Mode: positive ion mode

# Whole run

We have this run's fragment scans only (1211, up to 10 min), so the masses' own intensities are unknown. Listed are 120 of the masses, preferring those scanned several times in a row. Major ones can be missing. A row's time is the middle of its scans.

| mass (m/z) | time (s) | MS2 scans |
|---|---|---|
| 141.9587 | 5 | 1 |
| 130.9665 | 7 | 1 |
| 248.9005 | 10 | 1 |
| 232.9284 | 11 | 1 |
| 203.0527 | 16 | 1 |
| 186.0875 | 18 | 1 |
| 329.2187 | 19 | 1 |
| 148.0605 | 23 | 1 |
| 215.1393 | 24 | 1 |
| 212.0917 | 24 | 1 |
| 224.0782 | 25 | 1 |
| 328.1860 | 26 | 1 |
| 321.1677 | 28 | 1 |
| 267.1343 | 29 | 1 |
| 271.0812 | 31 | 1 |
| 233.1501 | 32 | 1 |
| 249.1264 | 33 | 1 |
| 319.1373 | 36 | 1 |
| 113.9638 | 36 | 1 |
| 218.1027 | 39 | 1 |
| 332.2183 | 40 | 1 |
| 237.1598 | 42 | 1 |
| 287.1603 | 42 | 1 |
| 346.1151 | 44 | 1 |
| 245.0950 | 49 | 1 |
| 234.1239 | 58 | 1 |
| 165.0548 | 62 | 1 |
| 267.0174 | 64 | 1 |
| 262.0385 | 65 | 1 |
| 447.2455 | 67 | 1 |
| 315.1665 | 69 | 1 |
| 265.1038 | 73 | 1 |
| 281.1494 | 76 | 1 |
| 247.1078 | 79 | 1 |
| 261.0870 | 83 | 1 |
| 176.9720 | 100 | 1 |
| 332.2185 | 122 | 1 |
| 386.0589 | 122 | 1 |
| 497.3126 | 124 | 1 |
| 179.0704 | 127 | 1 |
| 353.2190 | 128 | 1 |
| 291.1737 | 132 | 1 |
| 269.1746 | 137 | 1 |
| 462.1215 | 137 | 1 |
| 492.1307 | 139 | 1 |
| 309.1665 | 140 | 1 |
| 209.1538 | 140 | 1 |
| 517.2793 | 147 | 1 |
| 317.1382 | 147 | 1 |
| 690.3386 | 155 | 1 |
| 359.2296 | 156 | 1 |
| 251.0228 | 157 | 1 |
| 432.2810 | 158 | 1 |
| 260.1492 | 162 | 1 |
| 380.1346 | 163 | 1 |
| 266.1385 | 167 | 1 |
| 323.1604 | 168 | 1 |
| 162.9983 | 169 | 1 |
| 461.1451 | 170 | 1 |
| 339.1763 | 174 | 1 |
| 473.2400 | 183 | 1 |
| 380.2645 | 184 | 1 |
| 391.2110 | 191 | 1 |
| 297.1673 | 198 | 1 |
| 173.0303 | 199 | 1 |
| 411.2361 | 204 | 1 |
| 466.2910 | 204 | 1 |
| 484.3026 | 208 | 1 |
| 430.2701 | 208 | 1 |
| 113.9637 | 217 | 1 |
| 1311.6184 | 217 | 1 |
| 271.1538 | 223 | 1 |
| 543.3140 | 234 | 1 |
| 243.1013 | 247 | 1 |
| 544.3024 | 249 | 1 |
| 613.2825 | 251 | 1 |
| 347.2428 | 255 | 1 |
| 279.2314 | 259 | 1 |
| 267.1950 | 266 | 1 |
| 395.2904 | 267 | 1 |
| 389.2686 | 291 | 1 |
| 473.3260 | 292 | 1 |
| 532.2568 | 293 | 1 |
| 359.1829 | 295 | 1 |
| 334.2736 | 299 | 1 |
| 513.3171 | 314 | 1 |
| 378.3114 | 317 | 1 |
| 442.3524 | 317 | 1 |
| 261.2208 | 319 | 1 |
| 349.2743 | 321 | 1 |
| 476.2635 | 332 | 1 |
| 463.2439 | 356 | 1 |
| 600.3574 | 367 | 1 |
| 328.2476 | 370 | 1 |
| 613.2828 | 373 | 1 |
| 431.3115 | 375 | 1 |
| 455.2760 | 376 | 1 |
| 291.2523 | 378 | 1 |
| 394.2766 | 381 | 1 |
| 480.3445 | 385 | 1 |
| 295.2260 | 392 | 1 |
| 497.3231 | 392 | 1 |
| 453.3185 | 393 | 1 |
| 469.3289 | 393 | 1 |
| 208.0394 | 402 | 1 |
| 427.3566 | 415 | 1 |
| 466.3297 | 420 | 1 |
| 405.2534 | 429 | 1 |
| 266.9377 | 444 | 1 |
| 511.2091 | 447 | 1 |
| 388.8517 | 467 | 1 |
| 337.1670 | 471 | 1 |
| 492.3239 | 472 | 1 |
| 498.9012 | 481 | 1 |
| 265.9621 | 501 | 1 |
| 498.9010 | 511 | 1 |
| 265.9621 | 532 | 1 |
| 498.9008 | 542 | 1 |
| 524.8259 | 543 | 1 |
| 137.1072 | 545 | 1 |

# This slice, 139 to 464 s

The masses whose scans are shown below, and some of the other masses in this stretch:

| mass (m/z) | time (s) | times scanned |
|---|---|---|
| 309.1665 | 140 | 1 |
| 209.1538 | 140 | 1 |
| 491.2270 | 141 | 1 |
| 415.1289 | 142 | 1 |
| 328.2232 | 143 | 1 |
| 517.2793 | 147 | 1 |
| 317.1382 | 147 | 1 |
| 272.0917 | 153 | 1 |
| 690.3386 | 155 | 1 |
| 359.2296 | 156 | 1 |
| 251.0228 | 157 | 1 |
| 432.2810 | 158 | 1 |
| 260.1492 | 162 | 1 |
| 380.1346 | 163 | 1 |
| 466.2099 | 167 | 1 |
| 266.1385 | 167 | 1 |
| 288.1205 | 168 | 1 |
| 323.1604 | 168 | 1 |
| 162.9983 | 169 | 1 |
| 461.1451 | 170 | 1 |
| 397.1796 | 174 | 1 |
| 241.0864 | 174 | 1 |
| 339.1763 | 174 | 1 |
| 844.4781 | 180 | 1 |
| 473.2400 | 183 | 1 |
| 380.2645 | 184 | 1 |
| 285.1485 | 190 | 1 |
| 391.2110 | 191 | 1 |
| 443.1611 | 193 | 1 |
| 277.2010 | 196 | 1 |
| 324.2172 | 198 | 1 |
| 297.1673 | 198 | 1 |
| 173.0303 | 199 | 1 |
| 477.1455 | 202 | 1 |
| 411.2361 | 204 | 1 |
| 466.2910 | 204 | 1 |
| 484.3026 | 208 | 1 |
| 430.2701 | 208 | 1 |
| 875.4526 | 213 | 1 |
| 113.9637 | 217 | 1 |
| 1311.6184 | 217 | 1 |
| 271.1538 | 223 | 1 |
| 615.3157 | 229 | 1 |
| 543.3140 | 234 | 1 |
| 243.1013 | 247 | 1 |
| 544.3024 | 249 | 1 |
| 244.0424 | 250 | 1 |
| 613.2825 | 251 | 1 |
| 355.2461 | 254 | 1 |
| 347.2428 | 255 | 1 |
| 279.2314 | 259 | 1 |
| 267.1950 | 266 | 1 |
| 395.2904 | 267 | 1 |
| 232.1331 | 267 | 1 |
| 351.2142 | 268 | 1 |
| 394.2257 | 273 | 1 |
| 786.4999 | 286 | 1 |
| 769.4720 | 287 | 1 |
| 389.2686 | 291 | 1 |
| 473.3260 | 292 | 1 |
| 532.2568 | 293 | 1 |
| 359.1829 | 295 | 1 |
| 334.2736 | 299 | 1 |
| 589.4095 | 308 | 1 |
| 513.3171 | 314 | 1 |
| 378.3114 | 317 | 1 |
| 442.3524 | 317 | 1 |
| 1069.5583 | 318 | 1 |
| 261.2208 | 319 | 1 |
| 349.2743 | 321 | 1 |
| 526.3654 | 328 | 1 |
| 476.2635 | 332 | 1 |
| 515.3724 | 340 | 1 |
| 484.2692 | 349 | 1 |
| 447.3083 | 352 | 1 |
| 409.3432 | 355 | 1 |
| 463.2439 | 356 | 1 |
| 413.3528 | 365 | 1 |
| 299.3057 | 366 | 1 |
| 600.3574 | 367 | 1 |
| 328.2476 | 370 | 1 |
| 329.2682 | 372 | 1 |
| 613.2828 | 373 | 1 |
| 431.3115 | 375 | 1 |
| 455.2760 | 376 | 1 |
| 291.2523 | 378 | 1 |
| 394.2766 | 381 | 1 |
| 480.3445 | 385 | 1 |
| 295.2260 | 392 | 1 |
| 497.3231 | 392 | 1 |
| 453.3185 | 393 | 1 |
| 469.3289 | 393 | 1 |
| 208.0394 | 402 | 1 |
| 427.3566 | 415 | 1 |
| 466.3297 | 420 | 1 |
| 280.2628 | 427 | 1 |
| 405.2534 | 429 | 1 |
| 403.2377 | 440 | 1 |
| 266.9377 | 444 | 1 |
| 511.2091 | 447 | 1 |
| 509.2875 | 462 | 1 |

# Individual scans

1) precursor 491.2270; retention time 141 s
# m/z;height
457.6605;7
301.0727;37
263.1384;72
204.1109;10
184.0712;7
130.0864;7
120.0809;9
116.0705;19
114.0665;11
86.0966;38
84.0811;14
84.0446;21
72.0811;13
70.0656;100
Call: Likely formula C22H30N6O7 ([M+H]+, ion C22H31N6O7+). (p = 0.89). Class: Polypeptides.
Peak formulas, by exact mass: 70.0656: C4H8N+ | 72.0811: C4H10N+ | 84.0446: C4H6NO+ | 84.0811: C5H10N+ | 86.0966: C5H12N+ | 114.0665: C4H8N3O+ | 116.0705: C5H10NO2+ | 120.0809: C8H10N+ | 130.0864: C6H12NO2+ | 184.0712: C7H10N3O3+ | 263.1384: C14H19N2O3+ | 301.0727: C16H13O6+
Possible structures for C22H30N6O7 [M+H]+ (probability): NC(=O)CC(N)C(=O)NC(CC(N)=O)C(=O)N1CCCC1C(=O)NC(Cc1ccccc1)C(=O)O (in silico) (21%) | something else (79%)

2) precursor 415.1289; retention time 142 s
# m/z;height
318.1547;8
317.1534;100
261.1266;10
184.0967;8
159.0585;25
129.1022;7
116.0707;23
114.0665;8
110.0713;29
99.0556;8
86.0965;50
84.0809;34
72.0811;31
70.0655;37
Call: Tentatively CCC(=O)SCCNC(=O)CCNC(=O)C(O)C(C)(C)COP(=O)(O)O (C14H27N2O8PS, [M+H]+). This scan alone may not settle the call. (p = 0.70).
Peak formulas, by exact mass: 70.0655: C4H8N+ | 72.0811: C4H10N+ | 84.0809: C5H10N+ | 86.0965: C5H12N+ | 99.0556: C4H7N2O+ | 116.0707: C5H10NO2+ | 129.1022: C6H13N2O+ | 159.0585: C6H11N2OS+ | 184.0967: C9H14NO3+ | 317.1534: C14H25N2O4S+ loss of H3PO4
Possible structures for C14H27N2O8PS [M+H]+ (probability): CCC(=O)SCCNC(=O)CCNC(=O)C(O)C(C)(C)COP(=O)(O)O (70%) | something else (30%)

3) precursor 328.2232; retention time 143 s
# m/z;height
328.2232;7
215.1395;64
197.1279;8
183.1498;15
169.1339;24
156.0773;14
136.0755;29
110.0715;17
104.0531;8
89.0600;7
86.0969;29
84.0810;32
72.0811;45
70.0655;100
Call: Likely formula C16H29N3O4 ([M+H]+, ion C16H30N3O4+). (p = 0.95).
Peak formulas, by exact mass: 70.0655: C4H8N+ | 72.0811: C4H10N+ | 84.0810: C5H10N+ | 86.0969: C5H12N+ | 110.0715: C5H8N3+ | 136.0755: C8H10NO+ | 156.0773: C6H10N3O2+ | 169.1339: C9H17N2O+ | 183.1498: C10H19N2O+ | 197.1279: C10H17N2O2+ | 215.1395: C10H19N2O3+ | 328.2232: C16H30N3O4+ (precursor)

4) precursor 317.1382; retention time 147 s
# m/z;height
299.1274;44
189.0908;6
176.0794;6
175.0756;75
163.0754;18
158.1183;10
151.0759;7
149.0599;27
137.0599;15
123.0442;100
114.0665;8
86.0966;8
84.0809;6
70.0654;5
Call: The ion is C18H21O5+. (p = 1.00).
Peak formulas, by exact mass: 123.0442: C7H7O2+ | 137.0599: C8H9O2+ | 149.0599: C9H9O2+ | 151.0759: C9H11O2+ | 163.0754: C10H11O2+ | 175.0756: C11H11O2+ | 189.0908: C12H13O2+ | 299.1274: C18H19O4+ loss of H2O

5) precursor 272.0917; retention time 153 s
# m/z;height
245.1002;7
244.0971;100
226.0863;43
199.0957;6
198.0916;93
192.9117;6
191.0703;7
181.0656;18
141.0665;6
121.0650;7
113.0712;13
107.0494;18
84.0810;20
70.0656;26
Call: Likely formula C15H13NO4 ([M+H]+, ion C15H14NO4+). (p = 0.73).
Peak formulas, by exact mass: 70.0656: C4H8N+ | 107.0494: C7H7O+ | 121.0650: C8H9O+ | 181.0656: C13H9O+ loss of C2H5NO3 | 191.0703: C11H11O3+ loss of C4H3NO | 198.0916: C13H12NO+ loss of C2H2O3 | 226.0863: C14H12NO2+ loss of CH2O2 | 244.0971: C14H14NO3+ loss of CO

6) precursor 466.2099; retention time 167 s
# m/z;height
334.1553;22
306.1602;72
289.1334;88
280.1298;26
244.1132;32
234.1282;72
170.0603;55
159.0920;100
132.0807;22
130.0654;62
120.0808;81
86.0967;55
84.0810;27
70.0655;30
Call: [M+H]+ of C24H27N5O5; probably NC(=O)CC(NC(=O)C(Cc1ccccc1)NC(=O)C(N)Cc1c[nH]c2ccccc12)C(=O)O or a near isomer. (p = 0.74).
Peak formulas, by exact mass: 70.0655: C4H8N+ | 84.0810: C5H10N+ | 86.0967: C5H12N+ | 120.0808: C8H10N+ | 130.0654: C9H8N+ | 132.0807: C9H10N+ | 159.0920: C10H11N2+ | 170.0603: C11H8NO+ | 234.1282: C17H16N+ | 244.1132: C18H14N+ | 280.1298: C13H18N3O4+ | 289.1334: C19H17N2O+ | 306.1602: C19H20N3O+ | 334.1553: C20H20N3O2+

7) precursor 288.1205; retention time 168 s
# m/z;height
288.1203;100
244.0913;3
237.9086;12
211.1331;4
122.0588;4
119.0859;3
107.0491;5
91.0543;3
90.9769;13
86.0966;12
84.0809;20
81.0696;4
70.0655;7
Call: The ion is C14H19NNaO4+. (p = 0.91).
Peak formulas, by exact mass: 70.0655: C4H8N+ | 81.0696: C6H9+ | 84.0809: C5H10N+ | 86.0966: C5H12N+ | 91.0543: C7H7+ | 107.0491: C7H7O+ | 119.0859: C9H11+ | 211.1331: C12H19O3+ loss of C2NNaO | 288.1203: C14H19NNaO4+ (precursor)

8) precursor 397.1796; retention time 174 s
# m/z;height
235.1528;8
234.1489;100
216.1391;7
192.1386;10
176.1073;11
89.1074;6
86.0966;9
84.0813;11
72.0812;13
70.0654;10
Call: Tentative composition C19H29N2O5S+. (p = 0.81). Class: Carboxylic acids and derivatives.
Peak formulas, by exact mass: 70.0654: C4H8N+ | 72.0812: C4H10N+ | 84.0813: C5H10N+ | 86.0966: C5H12N+ | 89.1074: C4H13N2+ | 176.1073: C11H14NO+ | 192.1386: C12H18NO+ | 216.1391: C14H18NO+ | 234.1489: C14H20NO2+

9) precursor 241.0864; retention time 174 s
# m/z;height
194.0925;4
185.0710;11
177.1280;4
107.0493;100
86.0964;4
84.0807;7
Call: Tentative composition C15H13O3+. (p = 0.65).
Peak formulas, by exact mass: 107.0493: C7H7O+

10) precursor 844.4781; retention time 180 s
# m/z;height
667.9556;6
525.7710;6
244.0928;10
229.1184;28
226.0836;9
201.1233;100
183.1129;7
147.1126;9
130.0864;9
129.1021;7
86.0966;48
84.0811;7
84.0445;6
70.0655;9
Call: Likely formula C37H65N9O13 ([M+H]+, ion C37H66N9O13+). (p = 0.90).
Peak formulas, by exact mass: 70.0655: C4H8N+ | 84.0445: C4H6NO+ | 84.0811: C5H10N+ | 86.0966: C5H12N+ | 129.1021: C6H13N2O+ | 130.0864: C6H12NO2+ | 147.1126: C6H15N2O2+ | 183.1129: C9H15N2O2+ | 201.1233: C9H17N2O3+ | 229.1184: C10H17N2O4+ | 244.0928: C9H14N3O5+

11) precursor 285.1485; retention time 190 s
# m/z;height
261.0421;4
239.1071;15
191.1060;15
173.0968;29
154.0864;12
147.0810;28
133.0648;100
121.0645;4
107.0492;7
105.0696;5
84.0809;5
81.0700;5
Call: The ion is C18H21O3+. (p = 1.00).
Peak formulas, by exact mass: 81.0700: C6H9+ | 105.0696: C8H9+ | 107.0492: C7H7O+ | 121.0645: C8H9O+ | 133.0648: C9H9O+ | 147.0810: C10H11O+ | 173.0968: C12H13O+ | 191.1060: C12H15O2+ loss of C6H6O | 239.1071: C16H15O2+ loss of C2H6O

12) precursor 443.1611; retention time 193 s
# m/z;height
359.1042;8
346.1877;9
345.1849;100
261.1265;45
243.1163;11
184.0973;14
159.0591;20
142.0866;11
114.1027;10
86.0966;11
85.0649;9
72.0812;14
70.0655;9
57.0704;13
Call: Likely formula C16H31N2O8PS ([M+H]+, ion C16H32N2O8PS+). (p = 0.92). Class: Carboxylic acids and derivatives.
Peak formulas, by exact mass: 57.0704: C4H9+ | 70.0655: C4H8N+ | 72.0812: C4H10N+ | 85.0649: C5H9O+ | 86.0966: C5H12N+ | 142.0866: C7H12NO2+ | 159.0591: C6H11N2OS+ | 184.0973: C9H14NO3+ | 243.1163: C11H19N2O2S+ | 345.1849: C16H29N2O4S+ loss of H3PO4 | 359.1042: C11H24N2O7PS+ loss of C5H8O

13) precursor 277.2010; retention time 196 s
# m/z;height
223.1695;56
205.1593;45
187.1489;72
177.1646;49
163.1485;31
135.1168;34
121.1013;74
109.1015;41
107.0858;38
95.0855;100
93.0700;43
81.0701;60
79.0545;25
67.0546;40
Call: Likely formula C14H28O5 ([M+H]+, ion C14H29O5+). (p = 1.00).
Peak formulas, by exact mass: 67.0546: C5H7+ | 79.0545: C6H7+ | 81.0701: C6H9+ | 93.0700: C7H9+ | 95.0855: C7H11+ | 107.0858: C8H11+ | 109.1015: C8H13+ | 121.1013: C9H13+ | 135.1168: C10H15+ | 163.1485: C12H19+ | 177.1646: C13H21+ | 187.1489: C14H19+ | 205.1593: C14H21O+ | 223.1695: C14H23O2+ loss of 3 H2O

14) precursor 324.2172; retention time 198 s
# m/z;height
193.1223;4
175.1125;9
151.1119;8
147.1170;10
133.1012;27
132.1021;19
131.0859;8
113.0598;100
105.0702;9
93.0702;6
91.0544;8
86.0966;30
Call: The ion is C18H30NO4+. (p = 1.00).
Peak formulas, by exact mass: 86.0966: C5H12N+ | 91.0544: C7H7+ | 93.0702: C7H9+ | 105.0702: C8H9+ | 113.0598: C6H9O2+ | 131.0859: C10H11+ | 132.1021: C6H14NO2+ | 133.1012: C10H13+ | 147.1170: C11H15+ | 151.1119: C10H15O+ | 175.1125: C12H15O+ | 193.1223: C12H17O2+

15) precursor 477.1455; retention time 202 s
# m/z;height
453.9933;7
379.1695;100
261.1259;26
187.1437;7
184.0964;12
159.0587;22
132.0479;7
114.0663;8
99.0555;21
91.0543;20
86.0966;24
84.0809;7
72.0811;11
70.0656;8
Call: Likely formula C19H29N2O8PS ([M+H]+, ion C19H30N2O8PS+). (p = 0.93).
Peak formulas, by exact mass: 70.0656: C4H8N+ | 72.0811: C4H10N+ | 84.0809: C5H10N+ | 86.0966: C5H12N+ | 91.0543: C7H7+ | 99.0555: C4H7N2O+ | 132.0479: C5H10NOS+ | 159.0587: C6H11N2OS+ | 184.0964: C9H14NO3+ | 187.1437: C9H19N2O2+ | 379.1695: C19H27N2O4S+ loss of H3PO4
Possible structures for C19H29N2O8PS [M+H]+ (probability): CC(C)(COP(=O)(O)O)C(O)C(=O)NCCC(=O)NCCSC(=O)Cc1ccccc1 (in silico) (22%) | something else (78%)

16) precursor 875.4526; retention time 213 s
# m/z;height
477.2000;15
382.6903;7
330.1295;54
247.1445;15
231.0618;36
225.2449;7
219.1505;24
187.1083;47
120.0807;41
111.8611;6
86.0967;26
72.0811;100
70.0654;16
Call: Likely formula C41H62N8O13 ([M+H]+, ion C41H63N8O13+). (p = 0.93).
Peak formulas, by exact mass: 70.0654: C4H8N+ | 72.0811: C4H10N+ | 86.0967: C5H12N+ | 120.0807: C8H10N+ | 187.1083: C8H15N2O3+ | 219.1505: C13H19N2O+ | 247.1445: C14H19N2O2+

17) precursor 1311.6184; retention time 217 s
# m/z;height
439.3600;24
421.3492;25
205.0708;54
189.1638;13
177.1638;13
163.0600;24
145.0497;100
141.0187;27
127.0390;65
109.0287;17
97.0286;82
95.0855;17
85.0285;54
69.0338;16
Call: Likely formula C61H98O30 ([M+H]+, ion C61H99O30+). (p = 0.91).
Peak formulas, by exact mass: 69.0338: C4H5O+ | 85.0285: C4H5O2+ | 95.0855: C7H11+ | 97.0286: C5H5O2+ | 109.0287: C6H5O2+ | 127.0390: C6H7O3+ | 141.0187: C6H5O4+ | 145.0497: C6H9O4+ | 163.0600: C6H11O5+ | 177.1638: C13H21+ | 189.1638: C14H21+ | 205.0708: C8H13O6+ | 421.3492: C30H45O+ | 439.3600: C30H47O2+

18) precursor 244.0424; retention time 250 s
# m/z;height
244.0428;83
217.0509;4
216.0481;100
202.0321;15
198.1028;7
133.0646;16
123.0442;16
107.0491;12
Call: Tentative composition C13H10NO2S+. (p = 0.78).
Peak formulas, by exact mass: 107.0491: C7H7O+ | 123.0442: C7H7O2+ | 202.0321: C11H8NOS+ loss of C2H2O | 216.0481: C12H10NOS+ loss of CO | 244.0428: C13H10NO2S+ (precursor)

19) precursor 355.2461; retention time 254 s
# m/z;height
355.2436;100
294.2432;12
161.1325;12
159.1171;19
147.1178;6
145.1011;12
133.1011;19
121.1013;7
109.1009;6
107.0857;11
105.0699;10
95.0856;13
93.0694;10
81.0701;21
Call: [M+H]+ of C20H34O5; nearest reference O=C(O)C1=CCCC2C1(CO)CCC(C)C2(C)CCC(CO)CCO, or a close isomer.
Peak formulas, by exact mass: 81.0701: C6H9+ | 93.0694: C7H9+ | 95.0856: C7H11+ | 105.0699: C8H9+ | 107.0857: C8H11+ | 109.1009: C8H13+ | 121.1013: C9H13+ | 133.1011: C10H13+ | 145.1011: C11H13+ | 147.1178: C11H15+ | 159.1171: C12H15+ | 161.1325: C12H17+

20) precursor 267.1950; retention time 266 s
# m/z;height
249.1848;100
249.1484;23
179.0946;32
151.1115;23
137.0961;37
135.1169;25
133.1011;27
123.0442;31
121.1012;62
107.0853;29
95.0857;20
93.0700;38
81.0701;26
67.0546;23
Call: The ion is C16H27O3+. (p = 1.00).
Peak formulas, by exact mass: 67.0546: C5H7+ | 81.0701: C6H9+ | 93.0700: C7H9+ | 95.0857: C7H11+ | 107.0853: C8H11+ | 121.1012: C9H13+ | 123.0442: C7H7O2+ | 133.1011: C10H13+ | 135.1169: C10H15+ | 137.0961: C9H13O+ | 151.1115: C10H15O+ | 249.1848: C16H25O2+ loss of H2O

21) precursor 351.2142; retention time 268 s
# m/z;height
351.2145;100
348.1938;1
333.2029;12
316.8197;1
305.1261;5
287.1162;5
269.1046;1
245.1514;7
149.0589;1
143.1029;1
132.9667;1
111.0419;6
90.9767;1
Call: Likely formula C18H32O5 ([M+Na]+, ion C18H32NaO5+). (p = 0.97).
Peak formulas, by exact mass: 111.0419: C4H8NaO2+ | 149.0589: C9H9O2+ | 245.1514: C14H22NaO2+ | 333.2029: C18H30NaO4+ loss of H2O | 351.2145: C18H32NaO5+ (precursor)

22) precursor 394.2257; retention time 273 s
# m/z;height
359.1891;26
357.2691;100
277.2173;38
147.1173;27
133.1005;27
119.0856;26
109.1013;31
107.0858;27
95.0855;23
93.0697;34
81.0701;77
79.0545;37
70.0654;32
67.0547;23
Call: The ion is C18H36NO6S+. This scan alone may not settle the call. (p = 0.95).
Peak formulas, by exact mass: 67.0547: C5H7+ | 79.0545: C6H7+ | 81.0701: C6H9+ | 93.0697: C7H9+ | 95.0855: C7H11+ | 107.0858: C8H11+ | 109.1013: C8H13+ | 119.0856: C9H11+ | 133.1005: C10H13+ | 147.1173: C11H15+ | 359.1891: C18H31O5S+ loss of H2O + NH3

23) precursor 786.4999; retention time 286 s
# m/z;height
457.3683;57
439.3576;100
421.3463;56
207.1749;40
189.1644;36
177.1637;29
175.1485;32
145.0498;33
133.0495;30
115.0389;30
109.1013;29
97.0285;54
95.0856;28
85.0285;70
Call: Likely formula C41H68O13 ([M+NH4]+, ion C41H72NO13+). (p = 0.98).
Peak formulas, by exact mass: 85.0285: C4H5O2+ | 95.0856: C7H11+ | 97.0285: C5H5O2+ | 109.1013: C8H13+ | 115.0389: C5H7O3+ | 133.0495: C5H9O4+ | 145.0498: C6H9O4+ | 175.1485: C13H19+ | 177.1637: C13H21+ | 189.1644: C14H21+ | 207.1749: C14H23O+ | 421.3463: C30H45O+ | 439.3576: C30H47O2+ | 457.3683: C30H49O3+

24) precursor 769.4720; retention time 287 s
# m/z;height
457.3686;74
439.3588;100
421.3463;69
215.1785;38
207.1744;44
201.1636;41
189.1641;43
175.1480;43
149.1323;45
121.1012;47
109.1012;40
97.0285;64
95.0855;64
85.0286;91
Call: Comes out with scan 23, and the two masses fit one molecule, C41H68O13, as [M+NH4]+ there and [M+H]+ here. The ion is then C41H69O13+.
Peak formulas, by exact mass: 85.0286: C4H5O2+ | 95.0855: C7H11+ | 97.0285: C5H5O2+ | 109.1012: C8H13+ | 121.1012: C9H13+ | 149.1323: C11H17+ | 175.1480: C13H19+ | 189.1641: C14H21+ | 201.1636: C15H21+ | 207.1744: C14H23O+ | 215.1785: C16H23+ | 439.3588: C30H47O2+ | 457.3686: C30H49O3+

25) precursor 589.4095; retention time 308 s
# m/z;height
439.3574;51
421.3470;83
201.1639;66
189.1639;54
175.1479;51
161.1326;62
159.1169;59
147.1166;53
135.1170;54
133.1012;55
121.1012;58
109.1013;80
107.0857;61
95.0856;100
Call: The ion is C35H57O7+. (p = 1.00).
Peak formulas, by exact mass: 95.0856: C7H11+ | 107.0857: C8H11+ | 109.1013: C8H13+ | 121.1012: C9H13+ | 133.1012: C10H13+ | 135.1170: C10H15+ | 147.1166: C11H15+ | 159.1169: C12H15+ | 161.1326: C12H17+ | 175.1479: C13H19+ | 189.1639: C14H21+ | 201.1639: C15H21+ | 421.3470: C30H45O+ | 439.3574: C30H47O2+

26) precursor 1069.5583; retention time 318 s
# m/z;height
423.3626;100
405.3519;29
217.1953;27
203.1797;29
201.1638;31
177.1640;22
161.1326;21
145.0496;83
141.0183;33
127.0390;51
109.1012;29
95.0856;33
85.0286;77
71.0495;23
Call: [M+H]+ of C54H84O21: Soyasaponin bg, CC1=C(O)C(=O)CC(OC2CC(C)(C)CC3C4=CCC5C6(C)CCC(OC7OC(C(=O)O)C(O)C(O)C7OC7OC(CO)C(O)C(O)C7OC7OC(C)C(O)C(O)C7O)C(C)(CO)C6CCC5(C)C4(C)CCC23C)O1, or an isomer much like it. (p = 0.90).
Peak formulas, by exact mass: 71.0495: C4H7O+ | 85.0286: C4H5O2+ | 95.0856: C7H11+ | 109.1012: C8H13+ | 127.0390: C6H7O3+ | 141.0183: C6H5O4+ | 145.0496: C6H9O4+ | 161.1326: C12H17+ | 177.1640: C13H21+ | 201.1638: C15H21+ | 203.1797: C15H23+ | 217.1953: C16H25+ | 405.3519: C30H45+ | 423.3626: C30H47O+
Possible structures (probability): Soyasaponin bg, CC1=C(O)C(=O)CC(OC2CC(C)(C)CC3C4=CCC5C6(C)CCC(OC7OC(C(=O)O)C(O)C(O)C7OC7OC(CO)C(O)C(O)C7OC7OC(C)C(O)C(O)C7O)C(C)(CO)C6CCC5(C)C4(C)CCC23C)O1 as [M+H]+ (21%) | Primulic acid, CC1OC(OC2C(OC3CCC4(C)C(CCC5(C)C4CC=C4C6CC(C)(C)CCC6(CO)C(O)CC45C)C3(C)C)OC(C(=O)O)C(OC3OC(COC4OC(CO)C(O)C(O)C4O)C(O)C(O)C3O)C2O)C(O)C(O)C1O as [M+H-2H2O]+ (3%) | something else (76%)

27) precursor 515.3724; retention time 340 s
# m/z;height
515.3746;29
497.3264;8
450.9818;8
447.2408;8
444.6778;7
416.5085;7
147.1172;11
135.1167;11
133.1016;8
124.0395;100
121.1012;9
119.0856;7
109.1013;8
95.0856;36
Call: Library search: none. Formula: undetermined. By mass alone: 147.1172 C11H15+, 135.1167 C10H15+, 133.1016 C10H13+, 121.1012 C9H13+, 119.0856 C9H11+, 109.1013 C8H13+, 95.0856 C7H11+.

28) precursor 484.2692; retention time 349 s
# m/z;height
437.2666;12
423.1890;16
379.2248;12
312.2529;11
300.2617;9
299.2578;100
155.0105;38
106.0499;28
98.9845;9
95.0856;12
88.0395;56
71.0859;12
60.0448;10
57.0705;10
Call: [M+H]+ of LPS 15:0, C21H42NO9P. (p = 0.93).
Peak formulas, by exact mass: 57.0705: C4H9+ | 60.0448: C2H6NO+ | 71.0859: C5H11+ | 88.0395: C3H6NO2+ | 95.0856: C7H11+ | 98.9845: H4O4P+ | 106.0499: C3H8NO3+ | 155.0105: C3H8O5P+ | 299.2578: C18H35O3+ | 312.2529: C18H34NO3+ | 379.2248: C18H36O6P+

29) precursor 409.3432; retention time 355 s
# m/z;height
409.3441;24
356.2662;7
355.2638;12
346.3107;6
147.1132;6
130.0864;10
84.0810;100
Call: Likely formula C24H44N2O3 ([M+H]+, ion C24H45N2O3+). (p = 0.96).
Peak formulas, by exact mass: 84.0810: C5H10N+ | 130.0864: C6H12NO2+ | 147.1132: C6H15N2O2+ | 346.3107: C23H40NO+ loss of CH5NO2 | 409.3441: C24H45N2O3+ (precursor)

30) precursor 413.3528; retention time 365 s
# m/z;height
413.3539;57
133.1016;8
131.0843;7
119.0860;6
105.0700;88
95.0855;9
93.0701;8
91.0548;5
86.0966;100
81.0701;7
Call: Tentative composition C27H45N2O+. (p = 0.61).
Peak formulas, by exact mass: 81.0701: C6H9+ | 86.0966: C5H12N+ | 91.0548: C7H7+ | 93.0701: C7H9+ | 95.0855: C7H11+ | 105.0700: C8H9+ | 119.0860: C9H11+ | 133.1016: C10H13+ | 413.3539: C27H45N2O+ (precursor)

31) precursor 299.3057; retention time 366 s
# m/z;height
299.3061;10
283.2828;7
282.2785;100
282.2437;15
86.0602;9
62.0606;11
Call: Likely formula C18H38N2O ([M+H]+, ion C18H39N2O+). (p = 0.84).
Peak formulas, by exact mass: 62.0606: C2H8NO+ | 86.0602: C4H8NO+ | 282.2785: C18H36NO+ loss of NH3 | 299.3061: C18H39N2O+ (precursor)
Possible structures for C18H38N2O [M+H]+ (probability): N-(2-aminoethyl)hexadecanamide, CCCCCCCCCCCCCCCC(=O)NCCN (45%) | something else (55%)

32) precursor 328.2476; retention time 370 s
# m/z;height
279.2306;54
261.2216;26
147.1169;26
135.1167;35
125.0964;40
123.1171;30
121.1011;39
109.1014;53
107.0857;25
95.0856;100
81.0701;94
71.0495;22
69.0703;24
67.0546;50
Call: The ion is C18H34NO4+. (p = 0.97).
Peak formulas, by exact mass: 67.0546: C5H7+ | 69.0703: C5H9+ | 71.0495: C4H7O+ | 81.0701: C6H9+ | 95.0856: C7H11+ | 107.0857: C8H11+ | 109.1014: C8H13+ | 121.1011: C9H13+ | 123.1171: C9H15+ | 125.0964: C8H13O+ | 135.1167: C10H15+ | 147.1169: C11H15+

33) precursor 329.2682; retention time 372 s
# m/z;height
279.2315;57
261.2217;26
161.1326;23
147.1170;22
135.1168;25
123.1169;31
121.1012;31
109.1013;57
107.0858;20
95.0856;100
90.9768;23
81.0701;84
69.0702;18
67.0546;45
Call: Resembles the [M+H]+ spectrum of FA 18:1;O2 (m/z 315.2530); the precursor differs by +CH2. So [M+H]+ of C19H36O4. The link is tentative.
Peak formulas, by exact mass: 67.0546: C5H7+ | 69.0702: C5H9+ | 81.0701: C6H9+ | 95.0856: C7H11+ | 107.0858: C8H11+ | 109.1013: C8H13+ | 121.1012: C9H13+ | 123.1169: C9H15+ | 135.1168: C10H15+ | 147.1170: C11H15+ | 161.1326: C12H17+ | 261.2217: C18H29O+ | 279.2315: C18H31O2+

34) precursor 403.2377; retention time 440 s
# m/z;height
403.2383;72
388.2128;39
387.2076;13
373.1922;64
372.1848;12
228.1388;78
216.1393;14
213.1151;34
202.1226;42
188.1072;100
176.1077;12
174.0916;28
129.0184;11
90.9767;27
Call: Tentative composition C26H31N2O2+. (p = 0.88).
Peak formulas, by exact mass: 174.0916: C11H12NO+ | 176.1077: C11H14NO+ | 188.1072: C12H14NO+ | 202.1226: C13H16NO+ | 213.1151: C14H15NO+• | 216.1393: C14H18NO+ | 228.1388: C15H18NO+ | 373.1922: C24H25N2O2+ loss of C2H6 | 387.2076: C25H27N2O2+ loss of CH4 | 388.2128: C25H28N2O2+• | 403.2383: C26H31N2O2+ (precursor)

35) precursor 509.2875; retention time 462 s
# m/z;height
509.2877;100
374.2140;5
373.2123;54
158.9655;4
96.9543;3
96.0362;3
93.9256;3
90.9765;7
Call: The ion is C29H42NaO6+. Another ion of the same compound would help confirm this. (p = 0.98).
Peak formulas, by exact mass: 373.2123: C24H30NaO2+ | 509.2877: C29H42NaO6+ (precursor)

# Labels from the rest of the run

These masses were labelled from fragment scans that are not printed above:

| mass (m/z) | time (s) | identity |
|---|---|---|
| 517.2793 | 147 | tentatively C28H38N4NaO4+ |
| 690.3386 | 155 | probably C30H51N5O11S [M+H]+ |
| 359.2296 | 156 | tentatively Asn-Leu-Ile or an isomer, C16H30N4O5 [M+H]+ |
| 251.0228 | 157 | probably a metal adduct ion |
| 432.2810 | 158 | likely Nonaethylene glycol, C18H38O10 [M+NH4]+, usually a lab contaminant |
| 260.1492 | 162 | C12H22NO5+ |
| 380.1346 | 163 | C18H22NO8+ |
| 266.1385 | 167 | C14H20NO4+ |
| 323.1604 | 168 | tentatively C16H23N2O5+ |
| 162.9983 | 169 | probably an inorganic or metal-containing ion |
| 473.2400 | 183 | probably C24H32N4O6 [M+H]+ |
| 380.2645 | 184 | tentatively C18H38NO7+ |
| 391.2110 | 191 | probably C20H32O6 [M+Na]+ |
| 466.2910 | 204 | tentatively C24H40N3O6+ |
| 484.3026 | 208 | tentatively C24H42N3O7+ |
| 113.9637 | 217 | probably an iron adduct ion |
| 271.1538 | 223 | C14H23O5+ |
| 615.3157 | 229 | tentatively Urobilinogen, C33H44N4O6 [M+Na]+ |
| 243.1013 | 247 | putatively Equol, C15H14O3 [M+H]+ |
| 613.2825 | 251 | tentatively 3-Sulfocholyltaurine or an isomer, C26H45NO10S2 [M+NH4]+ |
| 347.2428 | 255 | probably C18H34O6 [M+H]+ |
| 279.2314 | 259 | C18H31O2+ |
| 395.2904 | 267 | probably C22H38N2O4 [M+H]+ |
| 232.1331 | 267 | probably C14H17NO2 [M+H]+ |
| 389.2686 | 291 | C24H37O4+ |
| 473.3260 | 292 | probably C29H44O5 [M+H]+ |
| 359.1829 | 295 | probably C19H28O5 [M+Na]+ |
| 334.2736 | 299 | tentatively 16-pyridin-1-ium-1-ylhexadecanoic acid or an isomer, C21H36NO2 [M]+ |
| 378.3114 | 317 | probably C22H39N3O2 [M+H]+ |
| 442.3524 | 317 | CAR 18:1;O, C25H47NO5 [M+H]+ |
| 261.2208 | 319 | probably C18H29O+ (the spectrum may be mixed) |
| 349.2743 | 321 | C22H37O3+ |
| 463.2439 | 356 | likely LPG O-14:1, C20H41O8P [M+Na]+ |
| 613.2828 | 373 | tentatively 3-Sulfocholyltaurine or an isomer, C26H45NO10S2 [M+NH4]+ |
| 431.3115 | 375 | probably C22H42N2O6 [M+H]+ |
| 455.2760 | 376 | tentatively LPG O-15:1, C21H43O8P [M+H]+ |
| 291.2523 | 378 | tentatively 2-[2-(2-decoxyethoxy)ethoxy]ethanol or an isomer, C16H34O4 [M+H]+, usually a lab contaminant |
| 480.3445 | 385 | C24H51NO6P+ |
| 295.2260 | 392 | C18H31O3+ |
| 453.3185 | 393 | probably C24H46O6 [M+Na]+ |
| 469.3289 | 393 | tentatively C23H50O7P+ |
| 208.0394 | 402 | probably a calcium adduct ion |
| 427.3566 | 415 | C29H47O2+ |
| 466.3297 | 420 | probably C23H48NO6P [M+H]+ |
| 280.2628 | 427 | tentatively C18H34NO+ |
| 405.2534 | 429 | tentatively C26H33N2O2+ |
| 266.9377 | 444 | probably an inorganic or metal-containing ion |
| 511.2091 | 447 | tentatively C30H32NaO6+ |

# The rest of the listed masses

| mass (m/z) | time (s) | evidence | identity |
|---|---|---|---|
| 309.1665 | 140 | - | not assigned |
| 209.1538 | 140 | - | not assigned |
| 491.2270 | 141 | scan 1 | probably C22H30N6O7 [M+H]+ |
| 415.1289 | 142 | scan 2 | tentatively CCC(=O)SCCNC(=O)CCNC(=O)C(O)C(C)(C)COP(=O)(O)O, C14H27N2O8PS [M+H]+ |
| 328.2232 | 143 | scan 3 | probably C16H29N3O4 [M+H]+ |
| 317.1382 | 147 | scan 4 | C18H21O5+ |
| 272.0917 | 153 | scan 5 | probably C15H13NO4 [M+H]+ |
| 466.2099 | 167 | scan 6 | likely NC(=O)CC(NC(=O)C(Cc1ccccc1)NC(=O)C(N)Cc1c[nH]c2ccccc12)C(=O)O or an isomer, C24H27N5O5 [M+H]+ |
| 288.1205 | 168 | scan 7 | C14H19NNaO4+ |
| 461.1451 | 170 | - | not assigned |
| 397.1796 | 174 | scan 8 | tentatively C19H29N2O5S+ |
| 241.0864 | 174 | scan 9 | tentatively C15H13O3+ |
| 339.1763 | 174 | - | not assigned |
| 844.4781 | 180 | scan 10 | probably C37H65N9O13 [M+H]+ |
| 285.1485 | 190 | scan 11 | C18H21O3+ |
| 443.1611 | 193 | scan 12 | probably C16H31N2O8PS [M+H]+ |
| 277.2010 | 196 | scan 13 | probably C14H28O5 [M+H]+ |
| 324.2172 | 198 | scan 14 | C18H30NO4+ |
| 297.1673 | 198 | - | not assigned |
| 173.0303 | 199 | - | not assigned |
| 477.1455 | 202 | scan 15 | probably C19H29N2O8PS [M+H]+ |
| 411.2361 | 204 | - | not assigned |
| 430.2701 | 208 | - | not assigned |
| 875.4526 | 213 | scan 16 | probably C41H62N8O13 [M+H]+ |
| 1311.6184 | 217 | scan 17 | probably C61H98O30 [M+H]+ |
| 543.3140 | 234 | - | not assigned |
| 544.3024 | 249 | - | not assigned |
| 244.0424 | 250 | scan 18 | tentatively C13H10NO2S+ |
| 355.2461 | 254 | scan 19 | tentatively CC1CCC2(CO)C(C(=O)O)=CCCC2C1(C)CCC(CO)CCO or an isomer, C20H34O5 [M+H]+ |
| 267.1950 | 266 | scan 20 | C16H27O3+ |
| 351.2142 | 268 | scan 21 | probably C18H32O5 [M+Na]+ |
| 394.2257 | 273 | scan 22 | probably C18H36NO6S+ |
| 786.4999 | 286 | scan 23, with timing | probably [M+NH4]+ of the molecule that gives 769.4720 (C41H68O13) |
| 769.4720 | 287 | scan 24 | probably C41H68O13 [M+H]+ |
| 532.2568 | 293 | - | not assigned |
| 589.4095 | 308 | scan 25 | C35H57O7+ |
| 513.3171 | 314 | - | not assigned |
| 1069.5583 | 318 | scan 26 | Soyasaponin bg or an isomer, C54H84O21 [M+H]+ |
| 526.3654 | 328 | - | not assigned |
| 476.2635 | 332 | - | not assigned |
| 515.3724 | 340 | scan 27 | not assigned |
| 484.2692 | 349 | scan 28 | LPS 15:0, C21H42NO9P [M+H]+ |
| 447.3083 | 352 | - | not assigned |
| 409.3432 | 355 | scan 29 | probably C24H44N2O3 [M+H]+ |
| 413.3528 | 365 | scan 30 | tentatively C27H45N2O+ |
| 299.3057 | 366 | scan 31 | probably C18H38N2O [M+H]+ |
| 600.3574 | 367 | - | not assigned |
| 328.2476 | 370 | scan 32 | C18H34NO4+ |
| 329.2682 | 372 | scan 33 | probably C19H36O4 [M+H]+ |
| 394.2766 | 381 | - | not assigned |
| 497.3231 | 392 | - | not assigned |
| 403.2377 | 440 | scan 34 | tentatively C26H31N2O2+ |
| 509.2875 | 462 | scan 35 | probably C29H42NaO6+ |

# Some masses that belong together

- At 287 s, 2 masses probably come from one molecule, C41H68O13: 769.4720 [M+H]+ and 786.4999 [M+NH4]+.